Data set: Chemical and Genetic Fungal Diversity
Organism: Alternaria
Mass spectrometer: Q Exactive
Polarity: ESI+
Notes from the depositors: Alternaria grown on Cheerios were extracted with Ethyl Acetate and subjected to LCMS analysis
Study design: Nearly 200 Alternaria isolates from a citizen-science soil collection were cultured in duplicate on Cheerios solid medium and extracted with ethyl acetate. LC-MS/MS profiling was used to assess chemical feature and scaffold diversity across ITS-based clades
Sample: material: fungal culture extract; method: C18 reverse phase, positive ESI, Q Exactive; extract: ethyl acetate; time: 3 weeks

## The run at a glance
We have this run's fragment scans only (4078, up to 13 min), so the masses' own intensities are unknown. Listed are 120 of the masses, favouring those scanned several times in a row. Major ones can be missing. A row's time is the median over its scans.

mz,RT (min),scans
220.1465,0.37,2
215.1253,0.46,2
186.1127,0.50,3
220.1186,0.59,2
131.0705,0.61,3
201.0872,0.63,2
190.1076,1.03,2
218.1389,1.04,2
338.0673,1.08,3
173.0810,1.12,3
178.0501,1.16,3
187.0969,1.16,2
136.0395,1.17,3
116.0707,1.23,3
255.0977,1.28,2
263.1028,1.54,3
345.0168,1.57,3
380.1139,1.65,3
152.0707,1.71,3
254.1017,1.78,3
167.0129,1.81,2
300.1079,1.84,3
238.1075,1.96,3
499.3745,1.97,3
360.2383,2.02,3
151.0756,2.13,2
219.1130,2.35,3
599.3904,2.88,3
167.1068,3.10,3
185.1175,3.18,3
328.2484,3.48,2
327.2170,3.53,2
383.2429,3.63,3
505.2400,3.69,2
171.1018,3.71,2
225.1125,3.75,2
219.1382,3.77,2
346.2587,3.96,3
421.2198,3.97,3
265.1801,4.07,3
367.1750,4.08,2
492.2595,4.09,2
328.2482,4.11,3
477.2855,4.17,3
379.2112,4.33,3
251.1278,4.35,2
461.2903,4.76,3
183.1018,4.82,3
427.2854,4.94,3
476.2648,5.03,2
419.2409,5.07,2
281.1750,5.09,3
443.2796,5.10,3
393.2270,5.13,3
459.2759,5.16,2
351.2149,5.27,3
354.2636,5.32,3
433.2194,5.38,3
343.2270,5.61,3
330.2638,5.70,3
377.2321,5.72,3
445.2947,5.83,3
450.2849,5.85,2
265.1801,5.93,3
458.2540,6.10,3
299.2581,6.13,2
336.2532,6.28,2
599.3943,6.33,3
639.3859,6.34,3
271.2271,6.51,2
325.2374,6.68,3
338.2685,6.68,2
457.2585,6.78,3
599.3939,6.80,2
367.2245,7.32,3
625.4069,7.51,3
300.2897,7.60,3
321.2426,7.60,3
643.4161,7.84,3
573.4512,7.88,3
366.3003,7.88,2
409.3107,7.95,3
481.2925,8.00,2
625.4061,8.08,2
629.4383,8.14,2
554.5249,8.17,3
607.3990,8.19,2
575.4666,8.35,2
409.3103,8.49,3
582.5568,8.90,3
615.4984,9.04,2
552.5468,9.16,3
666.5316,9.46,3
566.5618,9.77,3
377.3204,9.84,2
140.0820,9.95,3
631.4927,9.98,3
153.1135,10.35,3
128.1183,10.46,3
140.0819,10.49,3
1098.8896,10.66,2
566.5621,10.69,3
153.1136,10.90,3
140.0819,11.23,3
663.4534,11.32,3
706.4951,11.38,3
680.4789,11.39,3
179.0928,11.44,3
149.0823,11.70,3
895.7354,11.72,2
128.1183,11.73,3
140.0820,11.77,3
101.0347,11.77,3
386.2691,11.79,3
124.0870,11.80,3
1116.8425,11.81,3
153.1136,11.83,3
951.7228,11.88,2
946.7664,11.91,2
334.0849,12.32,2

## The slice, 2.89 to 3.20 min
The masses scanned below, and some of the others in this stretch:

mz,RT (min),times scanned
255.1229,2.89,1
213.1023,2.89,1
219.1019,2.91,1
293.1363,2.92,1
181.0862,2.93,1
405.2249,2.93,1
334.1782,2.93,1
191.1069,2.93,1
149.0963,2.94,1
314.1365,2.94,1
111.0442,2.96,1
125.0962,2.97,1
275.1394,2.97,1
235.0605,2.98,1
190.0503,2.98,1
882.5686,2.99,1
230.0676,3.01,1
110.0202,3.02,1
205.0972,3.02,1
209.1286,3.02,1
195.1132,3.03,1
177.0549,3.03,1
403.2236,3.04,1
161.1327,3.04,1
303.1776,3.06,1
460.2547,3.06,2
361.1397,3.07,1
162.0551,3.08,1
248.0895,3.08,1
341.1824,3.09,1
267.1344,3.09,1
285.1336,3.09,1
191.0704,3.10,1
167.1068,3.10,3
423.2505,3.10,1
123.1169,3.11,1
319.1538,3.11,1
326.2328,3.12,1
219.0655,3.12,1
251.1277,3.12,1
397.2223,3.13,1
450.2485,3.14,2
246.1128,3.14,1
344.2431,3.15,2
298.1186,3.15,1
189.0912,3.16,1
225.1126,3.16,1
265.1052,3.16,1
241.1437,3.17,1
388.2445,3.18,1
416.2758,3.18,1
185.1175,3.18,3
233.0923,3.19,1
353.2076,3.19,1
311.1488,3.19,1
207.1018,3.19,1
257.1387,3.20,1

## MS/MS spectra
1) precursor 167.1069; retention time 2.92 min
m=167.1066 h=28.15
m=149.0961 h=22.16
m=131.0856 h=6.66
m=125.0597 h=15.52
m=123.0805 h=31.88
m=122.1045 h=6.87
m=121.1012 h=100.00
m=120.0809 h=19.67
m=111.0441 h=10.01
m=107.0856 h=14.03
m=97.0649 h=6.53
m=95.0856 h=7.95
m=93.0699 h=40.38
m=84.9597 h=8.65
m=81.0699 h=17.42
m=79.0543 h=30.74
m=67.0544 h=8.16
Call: Formula only (level 4): ion C10H15O2+; adduct uncertain.
Fragment ions: m/z 167.1066 C10H15O2+ precursor; m/z 149.0961 C10H13O+ loss of H2O; m/z 131.0856 C10H11+ loss of 2 H2O; m/z 125.0597 C7H9O2+ loss of C3H6; m/z 123.0805 C8H11O+ loss of C2H4O; m/z 111.0441 C6H7O2+ loss of C4H8; m/z 107.0856 C8H11+ loss of C2H4O2; m/z 97.0649 C6H9O+ loss of C4H6O; m/z 95.0856 C7H11+ loss of C3H4O2; m/z 93.0699 C7H9+ loss of C3H6O2; m/z 81.0699 C6H9+ loss of C4H6O2; m/z 79.0543 C6H7+ loss of C4H8O2; m/z 67.0544 C5H7+

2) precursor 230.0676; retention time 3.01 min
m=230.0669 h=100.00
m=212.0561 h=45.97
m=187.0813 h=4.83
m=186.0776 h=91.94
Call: Ion formula probably C10H8N5O2+.
Candidates for C10H7N5O2 [M+H]+, with the chance of each: Fusatinic acid, O=C(O)c1ccn(-c2ncnc3nc[nH]c23)c1 (0.38); none of these (0.62)
Fragment ions: m/z 230.0669 C10H8N5O2+ precursor; m/z 212.0561 C10H6N5O+ loss of H2O; m/z 186.0776 C9H8N5+ loss of CO2

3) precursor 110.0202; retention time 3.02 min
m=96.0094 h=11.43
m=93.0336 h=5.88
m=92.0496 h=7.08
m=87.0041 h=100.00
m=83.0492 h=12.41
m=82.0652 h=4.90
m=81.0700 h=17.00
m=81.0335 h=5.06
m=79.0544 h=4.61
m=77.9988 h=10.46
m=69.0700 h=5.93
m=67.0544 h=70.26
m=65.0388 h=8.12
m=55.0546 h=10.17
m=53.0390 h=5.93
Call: By mass alone: 65.0388 C5H5+. No formula scored well. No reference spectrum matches.

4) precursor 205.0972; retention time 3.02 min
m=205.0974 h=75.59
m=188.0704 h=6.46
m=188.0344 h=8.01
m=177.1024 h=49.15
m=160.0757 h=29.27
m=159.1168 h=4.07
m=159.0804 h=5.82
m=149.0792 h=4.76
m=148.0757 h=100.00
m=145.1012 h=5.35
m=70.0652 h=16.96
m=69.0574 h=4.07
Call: Ion formula C11H13N2O2+; adduct and structure open.
Fragment ions: m/z 205.0974 C11H13N2O2+ precursor; m/z 188.0704 C11H10NO2+ loss of NH3; m/z 177.1024 C10H13N2O+ loss of CO; m/z 160.0757 C10H10NO+ loss of CH3NO; m/z 148.0757 C9H10NO+ loss of C2H3NO; m/z 70.0652 C4H8N+

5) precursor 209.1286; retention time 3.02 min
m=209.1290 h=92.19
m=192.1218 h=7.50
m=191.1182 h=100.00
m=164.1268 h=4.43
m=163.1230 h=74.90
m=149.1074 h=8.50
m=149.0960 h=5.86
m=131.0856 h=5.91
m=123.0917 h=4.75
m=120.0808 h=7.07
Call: Ion formula C11H17N2O2+; adduct and structure open.
Fragment ions: m/z 209.1290 C11H17N2O2+ precursor; m/z 191.1182 C11H15N2O+ loss of H2O; m/z 163.1230 C10H15N2+ loss of CH2O2; m/z 149.1074 C9H13N2+ loss of C2H4O2; m/z 149.0960 C10H13O+ loss of CH4N2O; m/z 131.0856 C10H11+ loss of CH6N2O2; m/z 123.0917 C7H11N2+ loss of C4H6O2; m/z 120.0808 C8H10N+ loss of C3H7NO2

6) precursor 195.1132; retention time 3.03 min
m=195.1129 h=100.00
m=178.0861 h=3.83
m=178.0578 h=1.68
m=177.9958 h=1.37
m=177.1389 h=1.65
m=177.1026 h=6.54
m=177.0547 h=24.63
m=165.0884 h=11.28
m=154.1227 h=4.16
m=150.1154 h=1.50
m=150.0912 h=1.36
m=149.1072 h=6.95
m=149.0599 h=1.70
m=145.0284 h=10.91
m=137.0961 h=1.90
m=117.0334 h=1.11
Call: Ion formula C10H15N2O2+; adduct and structure open. A better scan would help confirm this.

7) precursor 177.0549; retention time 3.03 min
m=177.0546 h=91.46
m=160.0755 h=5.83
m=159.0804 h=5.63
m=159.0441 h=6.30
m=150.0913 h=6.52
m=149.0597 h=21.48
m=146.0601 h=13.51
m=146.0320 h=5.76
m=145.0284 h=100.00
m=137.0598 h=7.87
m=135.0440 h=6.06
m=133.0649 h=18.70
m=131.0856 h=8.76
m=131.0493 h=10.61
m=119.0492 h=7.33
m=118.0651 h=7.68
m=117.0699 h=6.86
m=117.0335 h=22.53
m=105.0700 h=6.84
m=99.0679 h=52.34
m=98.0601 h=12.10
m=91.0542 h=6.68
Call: Ion C10H9O3+, likely [M+H]+ of C10H8O3; structure open.
Fragment ions: m/z 177.0546 C10H9O3+ precursor; m/z 159.0441 C10H7O2+ loss of H2O; m/z 149.0597 C9H9O2+ loss of CO; m/z 145.0284 C9H5O2+ loss of CH4O; m/z 135.0440 C8H7O2+ loss of C2H2O; m/z 133.0649 C9H9O+ loss of CO2; m/z 131.0493 C9H7O+ loss of CH2O2; m/z 119.0492 C8H7O+ loss of C2H2O2; m/z 117.0335 C8H5O+ loss of C2H4O2; m/z 105.0700 C8H9+ loss of C2O3; m/z 91.0542 C7H7+ loss of C3H2O3

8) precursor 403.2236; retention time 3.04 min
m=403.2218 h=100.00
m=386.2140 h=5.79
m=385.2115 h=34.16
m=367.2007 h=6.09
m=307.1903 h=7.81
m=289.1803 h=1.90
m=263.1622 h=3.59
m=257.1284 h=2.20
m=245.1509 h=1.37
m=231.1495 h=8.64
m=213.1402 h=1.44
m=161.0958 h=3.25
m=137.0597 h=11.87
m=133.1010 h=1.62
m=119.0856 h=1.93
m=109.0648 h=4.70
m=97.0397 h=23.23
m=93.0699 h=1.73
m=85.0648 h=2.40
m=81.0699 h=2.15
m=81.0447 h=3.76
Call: Ion formula probably C22H31N2O5+.
Fragment ions: m/z 403.2218 C22H31N2O5+ precursor; m/z 385.2115 C22H29N2O4+ loss of H2O; m/z 367.2007 C22H27N2O3+ loss of 2 H2O; m/z 307.1903 C18H27O4+ loss of C4H4N2O; m/z 289.1803 C18H25O3+; m/z 257.1284 C15H17N2O2+; m/z 231.1495 C14H19N2O+; m/z 161.0958 C11H13O+; m/z 137.0597 C8H9O2+; m/z 119.0856 C9H11+; m/z 109.0648 C7H9O+; m/z 97.0397 C4H5N2O+; m/z 93.0699 C7H9+; m/z 85.0648 C5H9O+; m/z 81.0699 C6H9+; m/z 81.0447 C4H5N2+

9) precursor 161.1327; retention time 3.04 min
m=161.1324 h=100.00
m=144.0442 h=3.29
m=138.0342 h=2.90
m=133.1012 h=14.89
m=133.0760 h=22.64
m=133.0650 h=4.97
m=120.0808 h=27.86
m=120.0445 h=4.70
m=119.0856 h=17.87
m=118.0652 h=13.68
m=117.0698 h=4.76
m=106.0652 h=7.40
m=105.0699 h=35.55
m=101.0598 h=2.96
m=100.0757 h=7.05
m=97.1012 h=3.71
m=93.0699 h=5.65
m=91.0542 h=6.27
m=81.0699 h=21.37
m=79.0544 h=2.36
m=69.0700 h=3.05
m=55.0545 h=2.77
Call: The ion at 81.0699 would be the monomer if this is a proton-bound dimer. Losses from the precursor: C3H6 to 119.0856, C4H8 to 105.0699, C5H8 to 93.0699. By mass alone: 119.0856 C9H11+, 117.0698 C9H9+, 105.0699 C8H9+, 93.0699 C7H9+, 91.0542 C7H7+, 81.0699 C6H9+, 79.0544 C6H7+, 69.0700 C5H9+, 55.0545 C4H7+. No formula scored well. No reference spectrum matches.

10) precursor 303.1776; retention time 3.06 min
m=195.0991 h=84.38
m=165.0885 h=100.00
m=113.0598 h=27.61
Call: Ion formula C11H23N6O4+; adduct and structure open.
Fragment ions: m/z 165.0885 C6H9N6+; m/z 113.0598 C6H9O2+

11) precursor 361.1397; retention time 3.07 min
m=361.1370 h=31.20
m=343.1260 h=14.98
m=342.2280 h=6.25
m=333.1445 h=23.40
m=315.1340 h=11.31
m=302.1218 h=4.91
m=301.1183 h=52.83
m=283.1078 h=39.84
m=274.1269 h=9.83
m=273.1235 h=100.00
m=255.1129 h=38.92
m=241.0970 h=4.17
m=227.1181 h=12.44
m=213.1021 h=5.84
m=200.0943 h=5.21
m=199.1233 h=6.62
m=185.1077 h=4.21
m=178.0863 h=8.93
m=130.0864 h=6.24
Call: Ion C18H21N2O6+, likely [M+H]+ of C18H20N2O6; structure open.
Candidates for C18H20N2O6 [M+H]+, with the chance of each: CC1=C(CCC(=O)O)C(=Cc2[nH]c(C=O)c(C)c2CCC(=O)O)NC1=O (in silico) (0.09); Cc1c(-c2[nH]c(C=O)c(CCC(=O)O)c2C)[nH]c(C=O)c1CCC(=O)O (in silico) (0.03); Cc1c(C=O)[nH]c(-c2[nH]c(C=O)c(C)c2CCC(=O)O)c1CCC(=O)O (in silico) (0.03); none of these (0.85)
Fragment ions: m/z 361.1370 C18H21N2O6+ precursor; m/z 333.1445 C17H21N2O5+ loss of CO; m/z 315.1340 C17H19N2O4+ loss of CH2O2; m/z 301.1183 C16H17N2O4+ loss of C2H4O2; m/z 283.1078 C16H15N2O3+ loss of C2H6O3; m/z 273.1235 C15H17N2O3+ loss of C3H4O3; m/z 255.1129 C15H15N2O2+; m/z 241.0970 C14H13N2O2+; m/z 227.1181 C14H15N2O+; m/z 213.1021 C13H13N2O+; m/z 199.1233 C13H15N2+; m/z 185.1077 C12H13N2+; m/z 178.0863 C10H12NO2+; m/z 130.0864 C6H12NO2+

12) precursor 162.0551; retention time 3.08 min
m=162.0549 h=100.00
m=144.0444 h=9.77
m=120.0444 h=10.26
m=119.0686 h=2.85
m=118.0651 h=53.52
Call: Ion formula C9H8NO2+; adduct and structure open. Likely class: Indoles and derivatives.
Fragment ions: m/z 162.0549 C9H8NO2+ precursor; m/z 144.0444 C9H6NO+ loss of H2O; m/z 120.0444 C7H6NO+ loss of C2H2O; m/z 118.0651 C8H8N+ loss of CO2

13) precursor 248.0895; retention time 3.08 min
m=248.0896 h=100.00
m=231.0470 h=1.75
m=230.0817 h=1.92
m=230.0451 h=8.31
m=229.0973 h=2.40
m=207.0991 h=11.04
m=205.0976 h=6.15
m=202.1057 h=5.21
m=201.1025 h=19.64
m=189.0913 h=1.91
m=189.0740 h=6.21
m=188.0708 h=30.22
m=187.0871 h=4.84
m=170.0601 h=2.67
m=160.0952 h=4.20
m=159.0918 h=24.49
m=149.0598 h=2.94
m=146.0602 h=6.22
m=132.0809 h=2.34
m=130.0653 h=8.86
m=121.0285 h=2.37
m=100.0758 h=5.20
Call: Ion formula probably C11H15NNaO4+. A better scan would help confirm this.

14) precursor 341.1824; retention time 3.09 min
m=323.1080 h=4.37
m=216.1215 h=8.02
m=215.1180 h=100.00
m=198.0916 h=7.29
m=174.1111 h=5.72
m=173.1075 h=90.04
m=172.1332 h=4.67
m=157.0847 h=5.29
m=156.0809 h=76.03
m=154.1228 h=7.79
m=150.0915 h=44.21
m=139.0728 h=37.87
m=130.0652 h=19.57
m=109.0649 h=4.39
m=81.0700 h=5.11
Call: By mass alone: 173.1075 C11H13N2+, 156.0809 C11H10N+, 154.1228 C9H16NO+, 150.0915 C9H12NO+, 130.0652 C9H8N+, 81.0700 C6H9+. Ranked ion formulas (unconfirmed): C15H25N4O5+ 0.15. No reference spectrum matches.

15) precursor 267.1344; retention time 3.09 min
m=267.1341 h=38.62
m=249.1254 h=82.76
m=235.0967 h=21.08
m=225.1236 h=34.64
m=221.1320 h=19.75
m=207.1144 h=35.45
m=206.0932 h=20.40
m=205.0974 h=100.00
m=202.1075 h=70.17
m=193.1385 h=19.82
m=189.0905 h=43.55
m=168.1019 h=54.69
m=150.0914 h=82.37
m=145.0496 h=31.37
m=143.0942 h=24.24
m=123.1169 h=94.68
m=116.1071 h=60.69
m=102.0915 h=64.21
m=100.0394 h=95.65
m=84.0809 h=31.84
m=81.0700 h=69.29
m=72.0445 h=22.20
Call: Ion formula probably C13H19N2O4+.
Candidates for C13H18N2O4 [M+H]+, with the chance of each: COc1cc(OC)nc(C2CCCCC2C(=O)O)n1 (0.48); none of these (0.52)
Fragment ions: m/z 267.1341 C13H19N2O4+ precursor; m/z 225.1236 C11H17N2O3+ loss of C2H2O; m/z 206.0932 C12H14O3+•; m/z 205.0974 C11H13N2O2+ loss of C2H6O2; m/z 202.1075 C9H16NO4+ loss of C4H3N; m/z 189.0905 C12H13O2+ loss of CH6N2O2; m/z 168.1019 C9H14NO2+ loss of C4H5NO2; m/z 150.0914 C9H12NO+; m/z 145.0496 C6H9O4+; m/z 123.1169 C9H15+; m/z 116.1071 C6H14NO+; m/z 102.0915 C5H12NO+; m/z 100.0394 C4H6NO2+; m/z 84.0809 C5H10N+; m/z 81.0700 C6H9+; m/z 72.0445 C3H6NO+

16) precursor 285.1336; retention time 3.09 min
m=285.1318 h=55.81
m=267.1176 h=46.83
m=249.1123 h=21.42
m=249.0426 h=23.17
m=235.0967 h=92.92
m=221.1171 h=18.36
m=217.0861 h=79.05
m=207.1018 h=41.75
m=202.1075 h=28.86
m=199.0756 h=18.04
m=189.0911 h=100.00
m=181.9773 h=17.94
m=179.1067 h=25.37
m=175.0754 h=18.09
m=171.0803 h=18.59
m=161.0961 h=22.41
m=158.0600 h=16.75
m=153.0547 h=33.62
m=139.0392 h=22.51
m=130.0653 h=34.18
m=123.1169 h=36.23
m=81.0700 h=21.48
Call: Ion C14H21O6+, likely [M+H]+ of C14H20O6; structure open.
Fragment ions: m/z 285.1318 C14H21O6+ precursor; m/z 249.1123 C14H17O4+ loss of 2 H2O; m/z 235.0967 C13H15O4+; m/z 221.1171 C13H17O3+ loss of CH2O2 + H2O; m/z 217.0861 C13H13O3+; m/z 207.1018 C12H15O3+ loss of C2H6O3; m/z 199.0756 C13H11O2+; m/z 189.0911 C12H13O2+; m/z 179.1067 C11H15O2+; m/z 175.0754 C11H11O2+; m/z 171.0803 C12H11O+; m/z 161.0961 C11H13O+; m/z 153.0547 C8H9O3+; m/z 139.0392 C7H7O3+; m/z 123.1169 C9H15+; m/z 81.0700 C6H9+

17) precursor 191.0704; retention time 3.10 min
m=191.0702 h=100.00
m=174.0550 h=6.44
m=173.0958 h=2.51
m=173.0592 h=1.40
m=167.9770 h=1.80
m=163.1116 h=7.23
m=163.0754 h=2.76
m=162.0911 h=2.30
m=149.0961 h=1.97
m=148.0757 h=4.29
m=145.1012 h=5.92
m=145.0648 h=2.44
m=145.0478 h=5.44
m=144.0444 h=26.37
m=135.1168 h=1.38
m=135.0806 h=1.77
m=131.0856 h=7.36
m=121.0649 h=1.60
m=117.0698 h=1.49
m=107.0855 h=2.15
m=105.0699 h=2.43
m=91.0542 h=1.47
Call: Ion formula probably C11H11O3+. A better scan would help confirm this.

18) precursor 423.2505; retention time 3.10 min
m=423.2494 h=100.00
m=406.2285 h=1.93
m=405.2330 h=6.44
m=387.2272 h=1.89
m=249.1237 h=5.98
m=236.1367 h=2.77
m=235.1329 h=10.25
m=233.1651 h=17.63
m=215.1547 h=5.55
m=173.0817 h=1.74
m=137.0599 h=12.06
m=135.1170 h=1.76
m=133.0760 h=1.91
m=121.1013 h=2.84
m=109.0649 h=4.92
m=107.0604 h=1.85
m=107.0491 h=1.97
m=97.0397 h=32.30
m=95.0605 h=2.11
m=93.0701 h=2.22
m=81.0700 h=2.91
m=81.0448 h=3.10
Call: Ion formula probably C23H31N6O2+.
Candidates for C23H30N6O2 [M+H]+, with the chance of each: CCC(c1nnnn1Cc1ccc(OC)cc1)N1CCN(c2ccc(OC)cc2)CC1 (0.20); CCCn1c(CC)nc2nc(C34CCC(COc5ncccn5)(CC3)CC4)[nH]c2c1=O (0.15); CN=C(NCCc1nnc2ccccn12)NCc1ccc(OC)cc1OC1CCCC1 (0.03); none of these (0.62)
Fragment ions: m/z 423.2494 C23H31N6O2+ precursor; m/z 233.1651 C14H21N2O+; m/z 215.1547 C14H19N2+; m/z 173.0817 C9H9N4+; m/z 137.0599 C8H9O2+; m/z 135.1170 C10H15+; m/z 133.0760 C8H9N2+; m/z 109.0649 C7H9O+; m/z 107.0604 C6H7N2+; m/z 107.0491 C7H7O+; m/z 97.0397 C4H5N2O+; m/z 95.0605 C5H7N2+; m/z 93.0701 C7H9+; m/z 81.0700 C6H9+; m/z 81.0448 C4H5N2+

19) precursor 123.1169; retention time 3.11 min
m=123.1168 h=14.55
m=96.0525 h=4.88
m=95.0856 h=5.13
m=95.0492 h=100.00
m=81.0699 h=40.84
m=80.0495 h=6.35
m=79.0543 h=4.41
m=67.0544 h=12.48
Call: Ion formula C9H15+; adduct and structure open.

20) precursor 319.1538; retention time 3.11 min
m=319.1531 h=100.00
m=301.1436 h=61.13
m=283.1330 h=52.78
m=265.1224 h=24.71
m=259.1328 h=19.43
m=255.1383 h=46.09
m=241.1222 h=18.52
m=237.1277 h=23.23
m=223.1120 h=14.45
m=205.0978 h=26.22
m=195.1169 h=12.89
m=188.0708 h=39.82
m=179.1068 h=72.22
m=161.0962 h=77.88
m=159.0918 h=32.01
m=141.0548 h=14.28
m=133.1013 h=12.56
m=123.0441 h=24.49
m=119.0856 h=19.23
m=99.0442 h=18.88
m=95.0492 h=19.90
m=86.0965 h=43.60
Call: Losses from the precursor: H2O to 301.1436, 2 H2O to 283.1330, 3 H2O to 265.1224, CH2O2 + H2O to 255.1383. By mass alone: 159.0918 C10H11N2+, 141.0548 C7H9O3+, 123.0441 C7H7O2+, 119.0856 C9H11+, 99.0442 C5H7O2+, 95.0492 C6H7O+, 86.0965 C5H12N+. No formula scored well. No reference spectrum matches.

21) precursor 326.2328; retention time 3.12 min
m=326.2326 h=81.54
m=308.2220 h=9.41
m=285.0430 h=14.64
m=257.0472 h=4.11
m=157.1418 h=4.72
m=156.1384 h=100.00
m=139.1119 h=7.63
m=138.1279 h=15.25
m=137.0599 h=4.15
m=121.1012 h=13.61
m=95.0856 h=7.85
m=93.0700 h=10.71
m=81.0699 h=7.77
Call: Ion C18H32NO4+, likely [M+H]+ of C18H31NO4; structure open.
Fragment ions: m/z 326.2326 C18H32NO4+ precursor; m/z 308.2220 C18H30NO3+ loss of H2O; m/z 156.1384 C9H18NO+; m/z 139.1119 C9H15O+; m/z 138.1279 C9H16N+; m/z 137.0599 C8H9O2+; m/z 95.0856 C7H11+; m/z 93.0700 C7H9+; m/z 81.0699 C6H9+

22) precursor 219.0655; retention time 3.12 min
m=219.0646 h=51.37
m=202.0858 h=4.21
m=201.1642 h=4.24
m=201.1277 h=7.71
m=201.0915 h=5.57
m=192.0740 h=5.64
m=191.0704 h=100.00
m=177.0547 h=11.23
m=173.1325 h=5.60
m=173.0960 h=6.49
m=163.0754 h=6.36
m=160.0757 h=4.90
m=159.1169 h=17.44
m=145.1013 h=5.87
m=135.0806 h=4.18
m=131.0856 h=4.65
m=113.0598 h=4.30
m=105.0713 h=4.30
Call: Ion formula probably C12H11O4+.
Fragment ions: m/z 219.0646 C12H11O4+ precursor; m/z 191.0704 C11H11O3+ loss of CO; m/z 177.0547 C10H9O3+ loss of C2H2O; m/z 163.0754 C10H11O2+ loss of C2O2; m/z 135.0806 C9H11O+ loss of C3O3; m/z 131.0856 C10H11+ loss of C2O4

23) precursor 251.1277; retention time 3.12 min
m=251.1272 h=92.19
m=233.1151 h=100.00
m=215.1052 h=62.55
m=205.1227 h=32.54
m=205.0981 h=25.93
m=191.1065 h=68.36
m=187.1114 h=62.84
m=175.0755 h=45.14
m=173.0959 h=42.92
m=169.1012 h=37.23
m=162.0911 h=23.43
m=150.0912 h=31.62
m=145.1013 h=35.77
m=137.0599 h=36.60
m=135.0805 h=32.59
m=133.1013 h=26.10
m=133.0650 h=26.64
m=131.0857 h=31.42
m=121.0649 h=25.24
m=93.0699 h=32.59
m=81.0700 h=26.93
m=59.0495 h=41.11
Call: Ion C14H19O4+, likely [M+H]+ of C14H18O4; structure open.
Fragment ions: m/z 251.1272 C14H19O4+ precursor; m/z 205.1227 C13H17O2+ loss of CH2O2; m/z 191.1065 C12H15O2+ loss of C2H4O2; m/z 187.1114 C13H15O+ loss of CH2O2 + H2O; m/z 175.0755 C11H11O2+ loss of C3H8O2; m/z 173.0959 C12H13O+ loss of C2H6O3; m/z 169.1012 C13H13+; m/z 145.1013 C11H13+; m/z 137.0599 C8H9O2+; m/z 135.0805 C9H11O+; m/z 133.0650 C9H9O+; m/z 131.0857 C10H11+; m/z 121.0649 C8H9O+; m/z 93.0699 C7H9+; m/z 81.0700 C6H9+; m/z 59.0495 C3H7O+

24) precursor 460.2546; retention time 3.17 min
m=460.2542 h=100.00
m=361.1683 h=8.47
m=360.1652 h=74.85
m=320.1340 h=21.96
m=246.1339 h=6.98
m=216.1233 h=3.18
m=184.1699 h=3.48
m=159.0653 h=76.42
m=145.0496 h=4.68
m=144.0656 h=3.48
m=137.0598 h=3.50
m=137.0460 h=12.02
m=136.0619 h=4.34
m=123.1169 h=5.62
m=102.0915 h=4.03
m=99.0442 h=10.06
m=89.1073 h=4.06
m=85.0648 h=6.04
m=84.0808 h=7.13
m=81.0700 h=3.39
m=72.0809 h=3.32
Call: Ion C22H38NO9+, likely [M+H]+ of C22H37NO9; structure open.
Candidates for C22H37NO9 [M+H]+, with the chance of each: COC(=O)CCC(=O)OCCOC(=O)CCC(=O)OCCN1C(C)(C)CC(O)CC1(C)C (in silico) (0.18); none of these (0.82)
Fragment ions: m/z 460.2542 C22H38NO9+ precursor; m/z 360.1652 C16H26NO8+; m/z 320.1340 C13H22NO8+; m/z 246.1339 C11H20NO5+; m/z 216.1233 C10H18NO4+; m/z 184.1699 C11H22NO+; m/z 159.0653 C7H11O4+; m/z 145.0496 C6H9O4+; m/z 144.0656 C6H10NO3+; m/z 137.0598 C8H9O2+; m/z 123.1169 C9H15+; m/z 102.0915 C5H12NO+; m/z 99.0442 C5H7O2+; m/z 85.0648 C5H9O+; m/z 84.0808 C5H10N+; m/z 81.0700 C6H9+; m/z 72.0809 C4H10N+

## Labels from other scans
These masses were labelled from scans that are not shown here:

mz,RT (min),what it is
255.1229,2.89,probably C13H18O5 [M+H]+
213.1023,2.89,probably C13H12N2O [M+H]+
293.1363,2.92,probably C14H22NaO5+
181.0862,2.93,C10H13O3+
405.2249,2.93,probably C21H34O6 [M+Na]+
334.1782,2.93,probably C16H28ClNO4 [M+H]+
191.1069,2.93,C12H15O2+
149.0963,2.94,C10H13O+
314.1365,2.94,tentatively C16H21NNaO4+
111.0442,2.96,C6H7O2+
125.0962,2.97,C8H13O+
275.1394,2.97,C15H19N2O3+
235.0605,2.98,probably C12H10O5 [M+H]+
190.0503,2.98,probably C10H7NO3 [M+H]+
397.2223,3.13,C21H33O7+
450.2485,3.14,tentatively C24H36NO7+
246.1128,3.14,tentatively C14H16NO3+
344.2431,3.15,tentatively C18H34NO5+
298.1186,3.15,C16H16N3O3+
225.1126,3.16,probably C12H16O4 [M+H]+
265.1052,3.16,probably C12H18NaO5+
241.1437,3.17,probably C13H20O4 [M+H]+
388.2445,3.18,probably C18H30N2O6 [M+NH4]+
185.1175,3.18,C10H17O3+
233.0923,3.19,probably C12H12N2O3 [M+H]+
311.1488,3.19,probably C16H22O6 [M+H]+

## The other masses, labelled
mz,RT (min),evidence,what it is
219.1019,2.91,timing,probably [M+H-2H2O]+ of the molecule that gives 255.1229 (C13H18O5)
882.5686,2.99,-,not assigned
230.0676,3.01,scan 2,tentatively C10H8N5O2+
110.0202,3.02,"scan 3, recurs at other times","not assigned (perhaps background, or a peak's tail)"
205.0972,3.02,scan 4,C11H13N2O2+
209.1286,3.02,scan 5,C11H17N2O2+
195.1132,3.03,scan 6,probably C10H15N2O2+
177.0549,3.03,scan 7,probably C10H8O3 [M+H]+
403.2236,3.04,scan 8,tentatively C22H31N2O5+
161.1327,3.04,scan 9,not assigned
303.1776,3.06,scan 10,C11H23N6O4+
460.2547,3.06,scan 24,probably C22H37NO9 [M+H]+
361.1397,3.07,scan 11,probably C18H20N2O6 [M+H]+
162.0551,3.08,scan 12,C9H8NO2+
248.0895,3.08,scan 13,tentatively C11H15NNaO4+
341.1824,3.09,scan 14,not assigned
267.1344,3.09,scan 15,tentatively C13H19N2O4+
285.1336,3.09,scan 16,probably C14H20O6 [M+H]+
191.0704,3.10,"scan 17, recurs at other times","tentatively C11H11O3+ (perhaps background, or a peak's tail)"
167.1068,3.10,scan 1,C10H15O2+
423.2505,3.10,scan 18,tentatively C23H31N6O2+
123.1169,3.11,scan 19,probably C9H15+
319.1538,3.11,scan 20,not assigned
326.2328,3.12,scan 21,probably C18H31NO4 [M+H]+
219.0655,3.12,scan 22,tentatively C12H11O4+
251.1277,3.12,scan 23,probably C14H18O4 [M+H]+
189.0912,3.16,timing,probably [M+H-2H2O]+ of the molecule that gives 225.1126 (C12H16O4)
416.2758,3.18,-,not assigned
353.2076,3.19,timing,probably [M+H-H2O]+ of the molecule that gives 388.2445 (C18H30N2O6)
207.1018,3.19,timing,probably [M+H-H2O]+ of the molecule that gives 225.1126 (C12H16O4)
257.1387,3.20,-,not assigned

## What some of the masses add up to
- At 2.89 min, 2 masses probably come from one molecule, C13H18O5: 255.1229 [M+H]+ and 219.1019 [M+H-2H2O]+.
- At 3.16 min, 3 masses probably come from one molecule, C12H16O4: 225.1126 [M+H]+, 207.1018 [M+H-H2O]+ and 189.0912 [M+H-2H2O]+.
- At 3.18 min, 2 masses probably come from one molecule, C18H30N2O6: 388.2445 [M+NH4]+ and 353.2076 [M+H-H2O]+.